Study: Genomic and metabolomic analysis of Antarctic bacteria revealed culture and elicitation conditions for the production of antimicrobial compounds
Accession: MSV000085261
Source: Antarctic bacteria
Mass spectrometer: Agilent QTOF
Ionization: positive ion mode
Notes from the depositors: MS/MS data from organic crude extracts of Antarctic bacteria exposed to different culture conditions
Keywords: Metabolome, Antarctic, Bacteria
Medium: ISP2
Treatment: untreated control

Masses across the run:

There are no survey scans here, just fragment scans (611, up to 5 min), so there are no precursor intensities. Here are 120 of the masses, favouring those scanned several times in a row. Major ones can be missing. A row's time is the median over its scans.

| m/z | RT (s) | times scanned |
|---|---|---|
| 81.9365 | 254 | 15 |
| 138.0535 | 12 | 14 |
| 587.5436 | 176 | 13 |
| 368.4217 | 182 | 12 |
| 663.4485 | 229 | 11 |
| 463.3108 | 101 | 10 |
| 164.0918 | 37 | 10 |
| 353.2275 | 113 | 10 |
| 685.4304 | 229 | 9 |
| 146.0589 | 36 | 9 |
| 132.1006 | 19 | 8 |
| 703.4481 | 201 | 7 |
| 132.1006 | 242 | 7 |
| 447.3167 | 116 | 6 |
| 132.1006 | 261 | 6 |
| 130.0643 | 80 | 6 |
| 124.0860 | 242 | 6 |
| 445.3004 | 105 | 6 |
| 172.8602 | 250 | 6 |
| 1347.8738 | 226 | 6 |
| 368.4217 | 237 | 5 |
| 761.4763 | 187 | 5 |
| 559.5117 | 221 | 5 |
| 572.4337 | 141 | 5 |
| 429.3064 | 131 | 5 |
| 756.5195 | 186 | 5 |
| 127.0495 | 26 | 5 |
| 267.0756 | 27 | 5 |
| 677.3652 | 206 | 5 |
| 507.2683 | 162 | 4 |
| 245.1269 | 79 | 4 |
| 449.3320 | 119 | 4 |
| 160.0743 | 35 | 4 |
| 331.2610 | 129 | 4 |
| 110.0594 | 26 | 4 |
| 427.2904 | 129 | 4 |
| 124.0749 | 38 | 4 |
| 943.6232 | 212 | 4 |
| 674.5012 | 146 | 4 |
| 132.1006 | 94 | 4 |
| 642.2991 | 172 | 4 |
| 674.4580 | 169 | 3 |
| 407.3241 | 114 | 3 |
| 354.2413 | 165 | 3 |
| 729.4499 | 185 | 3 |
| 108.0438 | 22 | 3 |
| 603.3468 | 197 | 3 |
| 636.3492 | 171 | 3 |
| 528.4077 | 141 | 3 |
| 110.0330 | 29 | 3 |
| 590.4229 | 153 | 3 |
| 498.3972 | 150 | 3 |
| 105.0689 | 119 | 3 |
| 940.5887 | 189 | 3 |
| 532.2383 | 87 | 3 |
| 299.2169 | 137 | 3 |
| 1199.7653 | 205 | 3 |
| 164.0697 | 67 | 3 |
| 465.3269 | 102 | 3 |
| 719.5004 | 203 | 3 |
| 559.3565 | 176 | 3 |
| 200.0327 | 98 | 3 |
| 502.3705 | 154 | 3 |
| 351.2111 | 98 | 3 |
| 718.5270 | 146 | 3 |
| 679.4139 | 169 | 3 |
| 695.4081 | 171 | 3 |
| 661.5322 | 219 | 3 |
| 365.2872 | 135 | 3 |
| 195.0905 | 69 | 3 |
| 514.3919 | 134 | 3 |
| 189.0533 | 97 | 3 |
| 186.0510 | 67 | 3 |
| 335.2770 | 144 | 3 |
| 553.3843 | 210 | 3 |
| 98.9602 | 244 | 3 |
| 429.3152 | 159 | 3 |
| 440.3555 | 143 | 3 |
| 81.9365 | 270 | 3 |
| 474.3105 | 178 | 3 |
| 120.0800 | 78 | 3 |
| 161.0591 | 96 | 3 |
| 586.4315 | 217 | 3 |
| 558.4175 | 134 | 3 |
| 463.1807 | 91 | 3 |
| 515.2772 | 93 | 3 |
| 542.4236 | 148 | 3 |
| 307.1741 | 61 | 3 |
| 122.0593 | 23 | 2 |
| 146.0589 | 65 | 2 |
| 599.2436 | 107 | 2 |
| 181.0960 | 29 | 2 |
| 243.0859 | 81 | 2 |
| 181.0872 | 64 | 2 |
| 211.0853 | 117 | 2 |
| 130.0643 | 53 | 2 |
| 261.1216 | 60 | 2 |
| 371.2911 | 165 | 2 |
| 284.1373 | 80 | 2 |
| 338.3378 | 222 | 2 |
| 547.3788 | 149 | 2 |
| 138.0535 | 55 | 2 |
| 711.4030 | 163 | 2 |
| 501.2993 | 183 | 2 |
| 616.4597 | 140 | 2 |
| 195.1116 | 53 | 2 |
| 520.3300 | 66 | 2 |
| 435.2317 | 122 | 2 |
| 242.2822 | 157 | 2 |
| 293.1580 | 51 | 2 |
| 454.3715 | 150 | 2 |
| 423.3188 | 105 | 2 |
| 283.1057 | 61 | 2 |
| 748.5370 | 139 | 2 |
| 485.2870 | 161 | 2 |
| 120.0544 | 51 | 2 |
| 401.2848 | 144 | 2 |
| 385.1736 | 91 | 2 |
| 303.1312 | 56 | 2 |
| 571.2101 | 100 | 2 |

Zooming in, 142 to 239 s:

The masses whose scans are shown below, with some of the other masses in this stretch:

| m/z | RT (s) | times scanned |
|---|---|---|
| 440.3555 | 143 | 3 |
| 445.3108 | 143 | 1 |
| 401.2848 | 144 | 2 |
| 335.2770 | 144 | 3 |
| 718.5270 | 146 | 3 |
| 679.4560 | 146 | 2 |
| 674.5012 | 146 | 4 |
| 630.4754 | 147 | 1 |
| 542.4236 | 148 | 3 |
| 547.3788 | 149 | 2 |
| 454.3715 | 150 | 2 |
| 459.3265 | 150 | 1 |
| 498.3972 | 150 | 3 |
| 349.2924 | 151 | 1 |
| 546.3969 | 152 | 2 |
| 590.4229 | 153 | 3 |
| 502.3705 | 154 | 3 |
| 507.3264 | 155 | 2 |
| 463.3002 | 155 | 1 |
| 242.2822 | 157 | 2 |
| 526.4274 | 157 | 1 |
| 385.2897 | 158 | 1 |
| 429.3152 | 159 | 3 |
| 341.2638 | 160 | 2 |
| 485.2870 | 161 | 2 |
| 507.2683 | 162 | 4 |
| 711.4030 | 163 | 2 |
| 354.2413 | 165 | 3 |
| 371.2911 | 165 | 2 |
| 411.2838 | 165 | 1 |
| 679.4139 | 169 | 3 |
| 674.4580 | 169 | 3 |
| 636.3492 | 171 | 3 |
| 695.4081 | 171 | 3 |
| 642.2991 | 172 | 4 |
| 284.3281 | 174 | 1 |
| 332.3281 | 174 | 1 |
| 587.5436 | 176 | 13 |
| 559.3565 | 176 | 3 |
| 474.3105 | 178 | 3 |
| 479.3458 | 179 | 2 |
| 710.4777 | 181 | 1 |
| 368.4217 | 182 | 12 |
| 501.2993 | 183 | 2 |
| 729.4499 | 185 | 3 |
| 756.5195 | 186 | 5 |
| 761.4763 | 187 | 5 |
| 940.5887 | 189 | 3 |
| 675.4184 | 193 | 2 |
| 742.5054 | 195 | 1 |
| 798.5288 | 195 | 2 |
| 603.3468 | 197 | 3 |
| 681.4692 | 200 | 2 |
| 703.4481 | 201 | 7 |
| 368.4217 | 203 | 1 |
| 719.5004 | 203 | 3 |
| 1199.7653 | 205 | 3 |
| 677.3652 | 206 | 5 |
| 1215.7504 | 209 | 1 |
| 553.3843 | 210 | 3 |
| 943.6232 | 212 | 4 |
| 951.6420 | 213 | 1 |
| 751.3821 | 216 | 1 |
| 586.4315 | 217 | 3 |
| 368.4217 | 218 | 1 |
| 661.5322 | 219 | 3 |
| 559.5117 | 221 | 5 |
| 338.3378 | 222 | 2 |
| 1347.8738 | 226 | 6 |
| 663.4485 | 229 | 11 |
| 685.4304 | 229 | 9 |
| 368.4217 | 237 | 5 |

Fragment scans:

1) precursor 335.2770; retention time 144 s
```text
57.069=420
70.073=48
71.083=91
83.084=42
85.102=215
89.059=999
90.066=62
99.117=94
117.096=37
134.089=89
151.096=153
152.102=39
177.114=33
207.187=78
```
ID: [M+H]+ of C18H38O5; a weak lead is 2-[2-[2-(2-decoxyethoxy)ethoxy]ethoxy]ethanol, CCCCCCCCCCOCCOCCOCCOCCO or something close to it. Likely class: Organooxygen compounds.
Peaks:
57.069 = C4H9+
83.084 = C6H11+
85.102 = C6H13+
99.117 = C7H15+
151.096 = C6H15O4+ (C12H24O lost)

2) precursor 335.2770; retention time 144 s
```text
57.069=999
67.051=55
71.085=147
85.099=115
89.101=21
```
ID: Likely formula C18H38O5 ([M+H]+, ion C18H39O5+). A better scan would help confirm this.
Possible structures for C18H38O5 [M+H]+ (probability):
42% 2-[2-[2-(2-decoxyethoxy)ethoxy]ethoxy]ethanol, CCCCCCCCCCOCCOCCOCCOCCO
5% 2-[2-[2-[2-(3-methylnonoxy)ethoxy]ethoxy]ethoxy]ethanol, CCCCCCC(C)CCOCCOCCOCCOCCO
53% something else
Peaks:
57.069 = C4H9+
71.085 = C5H11+
85.099 = C6H13+

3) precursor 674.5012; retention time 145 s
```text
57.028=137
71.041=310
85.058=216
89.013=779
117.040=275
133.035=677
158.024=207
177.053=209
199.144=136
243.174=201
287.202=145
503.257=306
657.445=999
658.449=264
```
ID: Ion formula probably C33H72NO12+. A better scan would help confirm this.

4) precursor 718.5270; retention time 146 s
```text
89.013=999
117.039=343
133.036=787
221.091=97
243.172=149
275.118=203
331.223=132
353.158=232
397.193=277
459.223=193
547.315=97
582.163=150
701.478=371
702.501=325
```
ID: Ion formula probably C35H76NO13+. A better scan would help confirm this.

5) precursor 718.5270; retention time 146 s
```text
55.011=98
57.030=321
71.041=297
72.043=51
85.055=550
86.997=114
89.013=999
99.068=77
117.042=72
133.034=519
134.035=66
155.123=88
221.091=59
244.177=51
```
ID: Ion formula C35H76NO13+; adduct and structure open. A better scan would help confirm this. Much of the strong signal is not assigned to this ion.

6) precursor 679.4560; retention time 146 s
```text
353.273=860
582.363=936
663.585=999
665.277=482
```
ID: Ion formula C33H68NaO12+; adduct and structure open. This ion alone may not settle the call.

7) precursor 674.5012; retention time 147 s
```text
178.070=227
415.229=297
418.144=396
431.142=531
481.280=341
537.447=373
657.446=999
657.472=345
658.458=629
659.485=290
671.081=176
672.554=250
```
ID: Ion formula probably C33H72NO12+. A better scan would help confirm this.

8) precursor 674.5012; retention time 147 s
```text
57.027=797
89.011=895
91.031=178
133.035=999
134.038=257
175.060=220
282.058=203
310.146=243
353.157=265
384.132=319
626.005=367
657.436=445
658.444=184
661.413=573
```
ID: Ion formula probably C33H72NO12+. A better scan would help confirm this.

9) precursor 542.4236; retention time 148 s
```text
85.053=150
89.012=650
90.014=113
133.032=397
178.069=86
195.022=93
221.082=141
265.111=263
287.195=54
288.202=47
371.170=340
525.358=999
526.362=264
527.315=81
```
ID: Ion formula C27H60NO9+; adduct and structure open. A better scan would help confirm this.

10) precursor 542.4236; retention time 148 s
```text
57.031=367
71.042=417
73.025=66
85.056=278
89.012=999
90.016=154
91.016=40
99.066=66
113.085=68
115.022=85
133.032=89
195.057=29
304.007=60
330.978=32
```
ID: Ion formula probably C27H60NO9+. A better scan would help confirm this. Much of the strong signal is not assigned to this ion.

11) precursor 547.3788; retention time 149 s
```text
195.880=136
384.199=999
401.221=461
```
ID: Ion formula probably C27H56NaO9+. This ion alone may not settle the call.

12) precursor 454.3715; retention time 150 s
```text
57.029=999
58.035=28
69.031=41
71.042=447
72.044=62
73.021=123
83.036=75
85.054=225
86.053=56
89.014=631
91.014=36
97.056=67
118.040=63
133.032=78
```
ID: Ion formula C23H52NO7+; adduct and structure open. A better scan would help confirm this. Much of the strong signal is not assigned to this ion.

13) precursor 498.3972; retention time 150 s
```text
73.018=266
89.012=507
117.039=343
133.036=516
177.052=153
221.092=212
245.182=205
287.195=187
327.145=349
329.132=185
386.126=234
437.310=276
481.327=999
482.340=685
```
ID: Ion formula probably C25H56NO8+. A better scan would help confirm this.

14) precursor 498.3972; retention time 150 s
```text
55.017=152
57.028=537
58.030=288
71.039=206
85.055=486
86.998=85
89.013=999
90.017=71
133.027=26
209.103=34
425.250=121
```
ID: Ion formula C25H56NO8+; adduct and structure open. A better scan would help confirm this. Much of the strong signal is not assigned to this ion.

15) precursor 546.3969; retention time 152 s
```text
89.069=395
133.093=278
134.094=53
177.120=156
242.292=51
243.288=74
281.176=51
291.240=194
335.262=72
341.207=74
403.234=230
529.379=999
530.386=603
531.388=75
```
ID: Ion formula probably C29H56NO8+. A better scan would help confirm this.

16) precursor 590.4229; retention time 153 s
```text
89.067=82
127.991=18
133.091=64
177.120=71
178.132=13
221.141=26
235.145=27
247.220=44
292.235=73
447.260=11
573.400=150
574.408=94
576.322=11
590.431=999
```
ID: Ion formula C31H60NO9+; adduct and structure open. A better scan would help confirm this.

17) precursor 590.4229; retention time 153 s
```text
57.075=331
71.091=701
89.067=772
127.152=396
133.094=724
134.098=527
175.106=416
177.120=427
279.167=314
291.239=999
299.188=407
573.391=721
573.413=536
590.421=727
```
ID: Ion formula C31H60NO9+; adduct and structure open. A better scan would help confirm this.

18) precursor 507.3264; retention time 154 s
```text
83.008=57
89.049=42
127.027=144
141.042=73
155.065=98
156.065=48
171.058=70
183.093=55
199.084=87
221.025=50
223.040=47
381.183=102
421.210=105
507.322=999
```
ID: Ion formula probably C27H48NaO7+. This ion alone may not settle the call.

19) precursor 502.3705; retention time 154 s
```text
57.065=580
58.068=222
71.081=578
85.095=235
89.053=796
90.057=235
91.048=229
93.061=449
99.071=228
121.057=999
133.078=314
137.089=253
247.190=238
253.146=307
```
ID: Ion formula probably C27H52NO7+. A better scan would help confirm this. Much of the strong signal is not assigned to this ion.

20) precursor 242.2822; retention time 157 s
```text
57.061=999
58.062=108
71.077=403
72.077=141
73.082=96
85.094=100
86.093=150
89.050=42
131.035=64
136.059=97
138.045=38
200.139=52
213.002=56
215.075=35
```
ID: Ion formula C16H36N+; adduct and structure open. A better scan would help confirm this. Much of the strong signal is not assigned to this ion.

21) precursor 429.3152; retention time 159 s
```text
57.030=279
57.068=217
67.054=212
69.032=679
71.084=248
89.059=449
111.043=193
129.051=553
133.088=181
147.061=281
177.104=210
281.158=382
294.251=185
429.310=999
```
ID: Small ions: 89.059 C4H9O2+, 71.084 C5H11+, 67.054 C5H7+. No formula scored well. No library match.

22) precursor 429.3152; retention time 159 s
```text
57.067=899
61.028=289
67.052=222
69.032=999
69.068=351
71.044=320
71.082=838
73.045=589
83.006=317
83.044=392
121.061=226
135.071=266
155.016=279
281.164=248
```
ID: Ion formula probably C22H46NaO6+. This ion alone may not settle the call. Much of the strong signal is not assigned to this ion.

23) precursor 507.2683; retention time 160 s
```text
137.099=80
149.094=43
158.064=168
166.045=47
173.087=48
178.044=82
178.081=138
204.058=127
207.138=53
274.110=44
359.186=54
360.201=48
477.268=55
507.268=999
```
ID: Ion formula probably C29H40NaO6+. A better scan would help confirm this.

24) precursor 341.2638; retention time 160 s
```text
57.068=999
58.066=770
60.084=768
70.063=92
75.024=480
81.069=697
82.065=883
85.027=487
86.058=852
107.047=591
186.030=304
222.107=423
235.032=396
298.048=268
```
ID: Ion formula C18H38NaO4+; adduct and structure open. This ion alone may not settle the call. Much of the strong signal is not assigned to this ion.

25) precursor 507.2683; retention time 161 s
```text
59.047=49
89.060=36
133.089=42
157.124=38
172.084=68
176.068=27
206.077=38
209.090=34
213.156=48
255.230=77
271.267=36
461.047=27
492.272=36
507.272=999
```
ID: Ion formula probably C29H40NaO6+. A better scan would help confirm this.

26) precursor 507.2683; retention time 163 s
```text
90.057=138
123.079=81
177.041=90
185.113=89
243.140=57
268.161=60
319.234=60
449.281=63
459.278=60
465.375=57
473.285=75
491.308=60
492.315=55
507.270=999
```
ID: Ion formula probably C29H40NaO6+. A better scan would help confirm this.

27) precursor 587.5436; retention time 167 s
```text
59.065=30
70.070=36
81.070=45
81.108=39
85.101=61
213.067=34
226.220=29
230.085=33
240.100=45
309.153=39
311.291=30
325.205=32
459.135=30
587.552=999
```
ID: Ion formula C36H72N2NaO2+; adduct and structure open. This ion alone may not settle the call.

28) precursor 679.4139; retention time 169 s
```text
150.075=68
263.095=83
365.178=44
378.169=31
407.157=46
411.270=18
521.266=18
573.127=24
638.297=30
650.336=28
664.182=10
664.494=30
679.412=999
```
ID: Ion formula probably C39H60NaO8+. This ion alone may not settle the call.

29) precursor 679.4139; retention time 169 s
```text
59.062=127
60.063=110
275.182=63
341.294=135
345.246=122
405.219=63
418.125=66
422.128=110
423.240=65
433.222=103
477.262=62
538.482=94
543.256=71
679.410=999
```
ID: Ion formula probably C39H60NaO8+. This ion alone may not settle the call.

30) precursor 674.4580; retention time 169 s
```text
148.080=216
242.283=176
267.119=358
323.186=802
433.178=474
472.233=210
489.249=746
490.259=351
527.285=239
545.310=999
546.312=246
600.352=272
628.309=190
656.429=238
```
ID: [M+NH4]+ of C39H60O8; best candidate, uncertain: CC(C)(C)c1cc(CCC(=O)OCC(CO)(CO)COC(=O)CCc2cc(C(C)(C)C)c(O)c(C(C)(C)C)c2)cc(C(C)(C)C)c1O. A better scan would help confirm this.
Possible structures for C39H60O8 [M+NH4]+ (probability):
59% CC(C)(C)c1cc(CCC(=O)OCC(CO)(CO)COC(=O)CCc2cc(C(C)(C)C)c(O)c(C(C)(C)C)c2)cc(C(C)(C)C)c1O
41% something else
Peaks:
242.283 = C16H36N+
267.119 = C14H19O5+
323.186 = C18H27O5+
489.249 = C27H37O8+ (C12H27N lost)
545.310 = C31H45O8+ (C8H19N lost)

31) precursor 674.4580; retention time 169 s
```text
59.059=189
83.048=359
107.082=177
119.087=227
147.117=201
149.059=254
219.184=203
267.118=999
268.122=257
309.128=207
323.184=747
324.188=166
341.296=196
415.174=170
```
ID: Ion formula probably C39H64NO8+. A better scan would help confirm this.
Peaks:
83.048 = C5H7O+
119.087 = C9H11+
147.117 = C11H15+
149.059 = C9H9O2+
267.118 = C21H15+
309.128 = C23H17O+
323.184 = C18H27O5+

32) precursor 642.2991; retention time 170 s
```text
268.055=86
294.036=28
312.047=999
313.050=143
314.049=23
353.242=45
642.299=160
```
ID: Tentative formulas, best first: C31H49NO11P+, score 0.09. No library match.

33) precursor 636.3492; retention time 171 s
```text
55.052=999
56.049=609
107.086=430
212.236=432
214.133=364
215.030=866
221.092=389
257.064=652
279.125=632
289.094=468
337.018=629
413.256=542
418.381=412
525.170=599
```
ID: Small ions: 107.086 C8H11+, 56.049 C3H6N+. No formula scored well. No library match.

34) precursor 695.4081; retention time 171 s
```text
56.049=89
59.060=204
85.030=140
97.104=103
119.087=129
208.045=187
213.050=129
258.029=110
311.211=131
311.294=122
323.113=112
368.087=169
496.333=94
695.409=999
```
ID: Small ions: 85.030 C4H5O2+, 59.060 C2H7N2+, 56.049 C3H6N+. No formula scored well. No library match.

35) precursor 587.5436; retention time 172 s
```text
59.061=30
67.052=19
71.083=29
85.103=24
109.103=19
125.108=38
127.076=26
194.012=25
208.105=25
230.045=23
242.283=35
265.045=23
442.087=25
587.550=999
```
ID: Ion formula C36H72N2NaO2+; adduct and structure open. This ion alone may not settle the call.

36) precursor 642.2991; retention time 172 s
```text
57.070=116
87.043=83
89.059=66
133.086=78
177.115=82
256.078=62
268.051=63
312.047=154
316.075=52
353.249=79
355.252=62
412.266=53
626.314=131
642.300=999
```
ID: Small ions: 89.059 C4H9O2+, 87.043 C4H7O2+, 57.070 C4H9+. No formula scored well. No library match.

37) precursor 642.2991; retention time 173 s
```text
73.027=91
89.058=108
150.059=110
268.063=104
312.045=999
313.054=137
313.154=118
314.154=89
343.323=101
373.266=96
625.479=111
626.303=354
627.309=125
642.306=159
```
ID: Small ions: 89.058 C4H9O2+, 73.027 C3H5O2+. No formula scored well. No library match.

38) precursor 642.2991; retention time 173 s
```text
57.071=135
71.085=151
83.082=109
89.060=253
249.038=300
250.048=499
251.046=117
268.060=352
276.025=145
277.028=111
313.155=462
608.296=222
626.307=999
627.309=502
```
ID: Small ions: 89.060 C4H9O2+, 71.085 C5H11+, 57.071 C4H9+. No formula scored well. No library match.

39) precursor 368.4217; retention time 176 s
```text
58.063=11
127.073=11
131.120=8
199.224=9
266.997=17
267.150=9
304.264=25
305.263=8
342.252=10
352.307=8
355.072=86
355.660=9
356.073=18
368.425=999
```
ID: Ion formula C25H54N+; adduct and structure open. A better scan would help confirm this.

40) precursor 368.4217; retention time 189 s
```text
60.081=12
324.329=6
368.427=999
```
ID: [M]+ of C25H54N; probably docosyl(trimethyl)azanium, CCCCCCCCCCCCCCCCCCCCCC[N+](C)(C)C or a near isomer. Likely class: Organonitrogen compounds. A better scan would help confirm this.
Peaks:
60.081 = C3H10N+
368.427 = C25H54N+ (precursor)

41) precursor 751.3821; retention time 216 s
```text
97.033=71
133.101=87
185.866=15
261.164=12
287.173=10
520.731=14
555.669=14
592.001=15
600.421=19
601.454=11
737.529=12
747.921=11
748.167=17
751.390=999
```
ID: No formula scored well. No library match.

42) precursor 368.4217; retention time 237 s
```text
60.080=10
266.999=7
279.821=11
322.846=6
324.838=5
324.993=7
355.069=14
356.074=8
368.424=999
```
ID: Ion formula C25H54N+; adduct and structure open. A better scan would help confirm this.

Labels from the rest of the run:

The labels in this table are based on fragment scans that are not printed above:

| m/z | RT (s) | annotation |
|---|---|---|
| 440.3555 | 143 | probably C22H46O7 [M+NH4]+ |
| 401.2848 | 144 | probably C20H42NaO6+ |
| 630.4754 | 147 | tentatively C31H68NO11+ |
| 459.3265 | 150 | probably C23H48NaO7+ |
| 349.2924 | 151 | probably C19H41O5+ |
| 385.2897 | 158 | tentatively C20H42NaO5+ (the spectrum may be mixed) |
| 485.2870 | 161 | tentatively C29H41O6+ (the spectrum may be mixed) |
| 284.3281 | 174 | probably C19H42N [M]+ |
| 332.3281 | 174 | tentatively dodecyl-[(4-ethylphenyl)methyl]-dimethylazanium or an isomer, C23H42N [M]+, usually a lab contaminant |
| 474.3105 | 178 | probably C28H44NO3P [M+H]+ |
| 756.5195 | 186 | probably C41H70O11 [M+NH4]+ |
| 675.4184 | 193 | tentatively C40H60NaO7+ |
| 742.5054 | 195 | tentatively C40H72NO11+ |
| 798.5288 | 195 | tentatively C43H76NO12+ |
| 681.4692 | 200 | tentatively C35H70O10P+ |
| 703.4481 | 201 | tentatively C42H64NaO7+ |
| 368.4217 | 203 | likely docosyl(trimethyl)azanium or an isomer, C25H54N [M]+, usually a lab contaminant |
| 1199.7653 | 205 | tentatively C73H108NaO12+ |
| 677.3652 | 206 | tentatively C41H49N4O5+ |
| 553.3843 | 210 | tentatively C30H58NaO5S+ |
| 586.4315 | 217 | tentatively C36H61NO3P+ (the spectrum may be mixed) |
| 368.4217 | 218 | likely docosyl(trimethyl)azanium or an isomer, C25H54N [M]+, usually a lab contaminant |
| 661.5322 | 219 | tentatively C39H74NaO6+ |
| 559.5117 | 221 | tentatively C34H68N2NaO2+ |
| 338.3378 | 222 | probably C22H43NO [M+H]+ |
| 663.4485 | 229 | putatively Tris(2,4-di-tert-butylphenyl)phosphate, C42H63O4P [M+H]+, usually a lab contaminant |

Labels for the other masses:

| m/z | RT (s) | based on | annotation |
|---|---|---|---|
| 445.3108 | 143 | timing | probably [M+Na]+ of the molecule that gives 440.3555 (C22H46O7) |
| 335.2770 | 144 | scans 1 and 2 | tentatively 2-[2-[2-(2-decoxyethoxy)ethoxy]ethoxy]ethanol or an isomer, C18H38O5 [M+H]+, usually a lab contaminant |
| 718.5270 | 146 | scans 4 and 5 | tentatively C35H76NO13+ |
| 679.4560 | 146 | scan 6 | probably C33H68NaO12+ |
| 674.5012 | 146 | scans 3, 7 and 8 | tentatively C33H72NO12+ |
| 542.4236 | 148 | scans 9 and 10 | probably C27H60NO9+ |
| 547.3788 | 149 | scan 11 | tentatively C27H56NaO9+ |
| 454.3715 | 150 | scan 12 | probably C23H52NO7+ (the spectrum may be mixed) |
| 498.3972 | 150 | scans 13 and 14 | tentatively C25H56NO8+ |
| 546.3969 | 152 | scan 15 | tentatively C29H56NO8+ |
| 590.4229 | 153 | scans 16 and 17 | probably C31H60NO9+ |
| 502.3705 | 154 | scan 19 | tentatively C27H52NO7+ (the spectrum may be mixed) |
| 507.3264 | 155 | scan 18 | tentatively C27H48NaO7+ |
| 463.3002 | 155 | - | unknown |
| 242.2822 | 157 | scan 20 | probably C16H36N+ (the spectrum may be mixed) |
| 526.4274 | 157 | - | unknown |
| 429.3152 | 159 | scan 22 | tentatively C22H46NaO6+ (the spectrum may be mixed) |
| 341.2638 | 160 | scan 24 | probably C18H38NaO4+ (the spectrum may be mixed) |
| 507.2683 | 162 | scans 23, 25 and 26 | tentatively C29H40NaO6+ |
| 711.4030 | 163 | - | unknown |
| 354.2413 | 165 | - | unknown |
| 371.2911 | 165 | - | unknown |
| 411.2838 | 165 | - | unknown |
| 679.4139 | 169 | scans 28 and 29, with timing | probably [M+Na]+ of the molecule that gives 674.4580 (C39H60O8), usually a lab contaminant |
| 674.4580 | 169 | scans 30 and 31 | tentatively CC(C)(C)c1cc(CCC(=O)OCC(CO)(CO)COC(=O)CCc2cc(C(C)(C)C)c(O)c(C(C)(C)C)c2)cc(C(C)(C)C)c1O, C39H60O8 [M+NH4]+, usually a lab contaminant |
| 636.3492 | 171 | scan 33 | unknown |
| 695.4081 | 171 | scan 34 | unknown |
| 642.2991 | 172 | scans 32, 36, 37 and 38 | unknown |
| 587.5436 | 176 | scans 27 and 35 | probably C36H72N2NaO2+ |
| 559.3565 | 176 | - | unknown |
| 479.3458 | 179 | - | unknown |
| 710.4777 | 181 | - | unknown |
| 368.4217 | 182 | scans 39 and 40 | likely docosyl(trimethyl)azanium or an isomer, C25H54N [M]+, usually a lab contaminant |
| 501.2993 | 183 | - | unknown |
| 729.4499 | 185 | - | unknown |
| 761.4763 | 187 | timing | probably [M+Na]+ of the molecule that gives 756.5195 (C41H70O11) |
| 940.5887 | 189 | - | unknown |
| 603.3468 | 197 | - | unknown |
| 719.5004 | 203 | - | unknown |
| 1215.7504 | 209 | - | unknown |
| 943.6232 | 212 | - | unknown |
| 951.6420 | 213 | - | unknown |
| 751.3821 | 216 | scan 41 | unknown |
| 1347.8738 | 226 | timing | probably [2M+Na]+ of the molecule that gives 663.4485 (putatively Tris(2,4-di-tert-butylphenyl)phosphate), usually a lab contaminant |
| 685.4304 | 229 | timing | probably [M+Na]+ of the molecule that gives 663.4485 (putatively Tris(2,4-di-tert-butylphenyl)phosphate), usually a lab contaminant |
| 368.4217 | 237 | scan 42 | probably C25H54N+ |

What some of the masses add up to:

- At 143 s, 2 masses probably come from one molecule, C22H46O7: 440.3555 [M+NH4]+ and 445.3108 [M+Na]+.
- At 169 s, 2 masses probably come from one molecule, tentatively CC(C)(C)c1cc(CCC(=O)OCC(CO)(CO)COC(=O)CCc2cc(C(C)(C)C)c(O)c(C(C)(C)C)c2)cc(C(C)(C)C)c1O (C39H60O8), usually a lab contaminant: 674.4580 [M+NH4]+ and 679.4139 [M+Na]+.
- At 186 s, 2 masses probably come from one molecule, C41H70O11: 756.5195 [M+NH4]+ and 761.4763 [M+Na]+.
- At 229 s, 3 masses probably come from one molecule, putatively Tris(2,4-di-tert-butylphenyl)phosphate (C42H63O4P), usually a lab contaminant: 663.4485 [M+H]+, 685.4304 [M+Na]+ and 1347.8738 [2M+Na]+.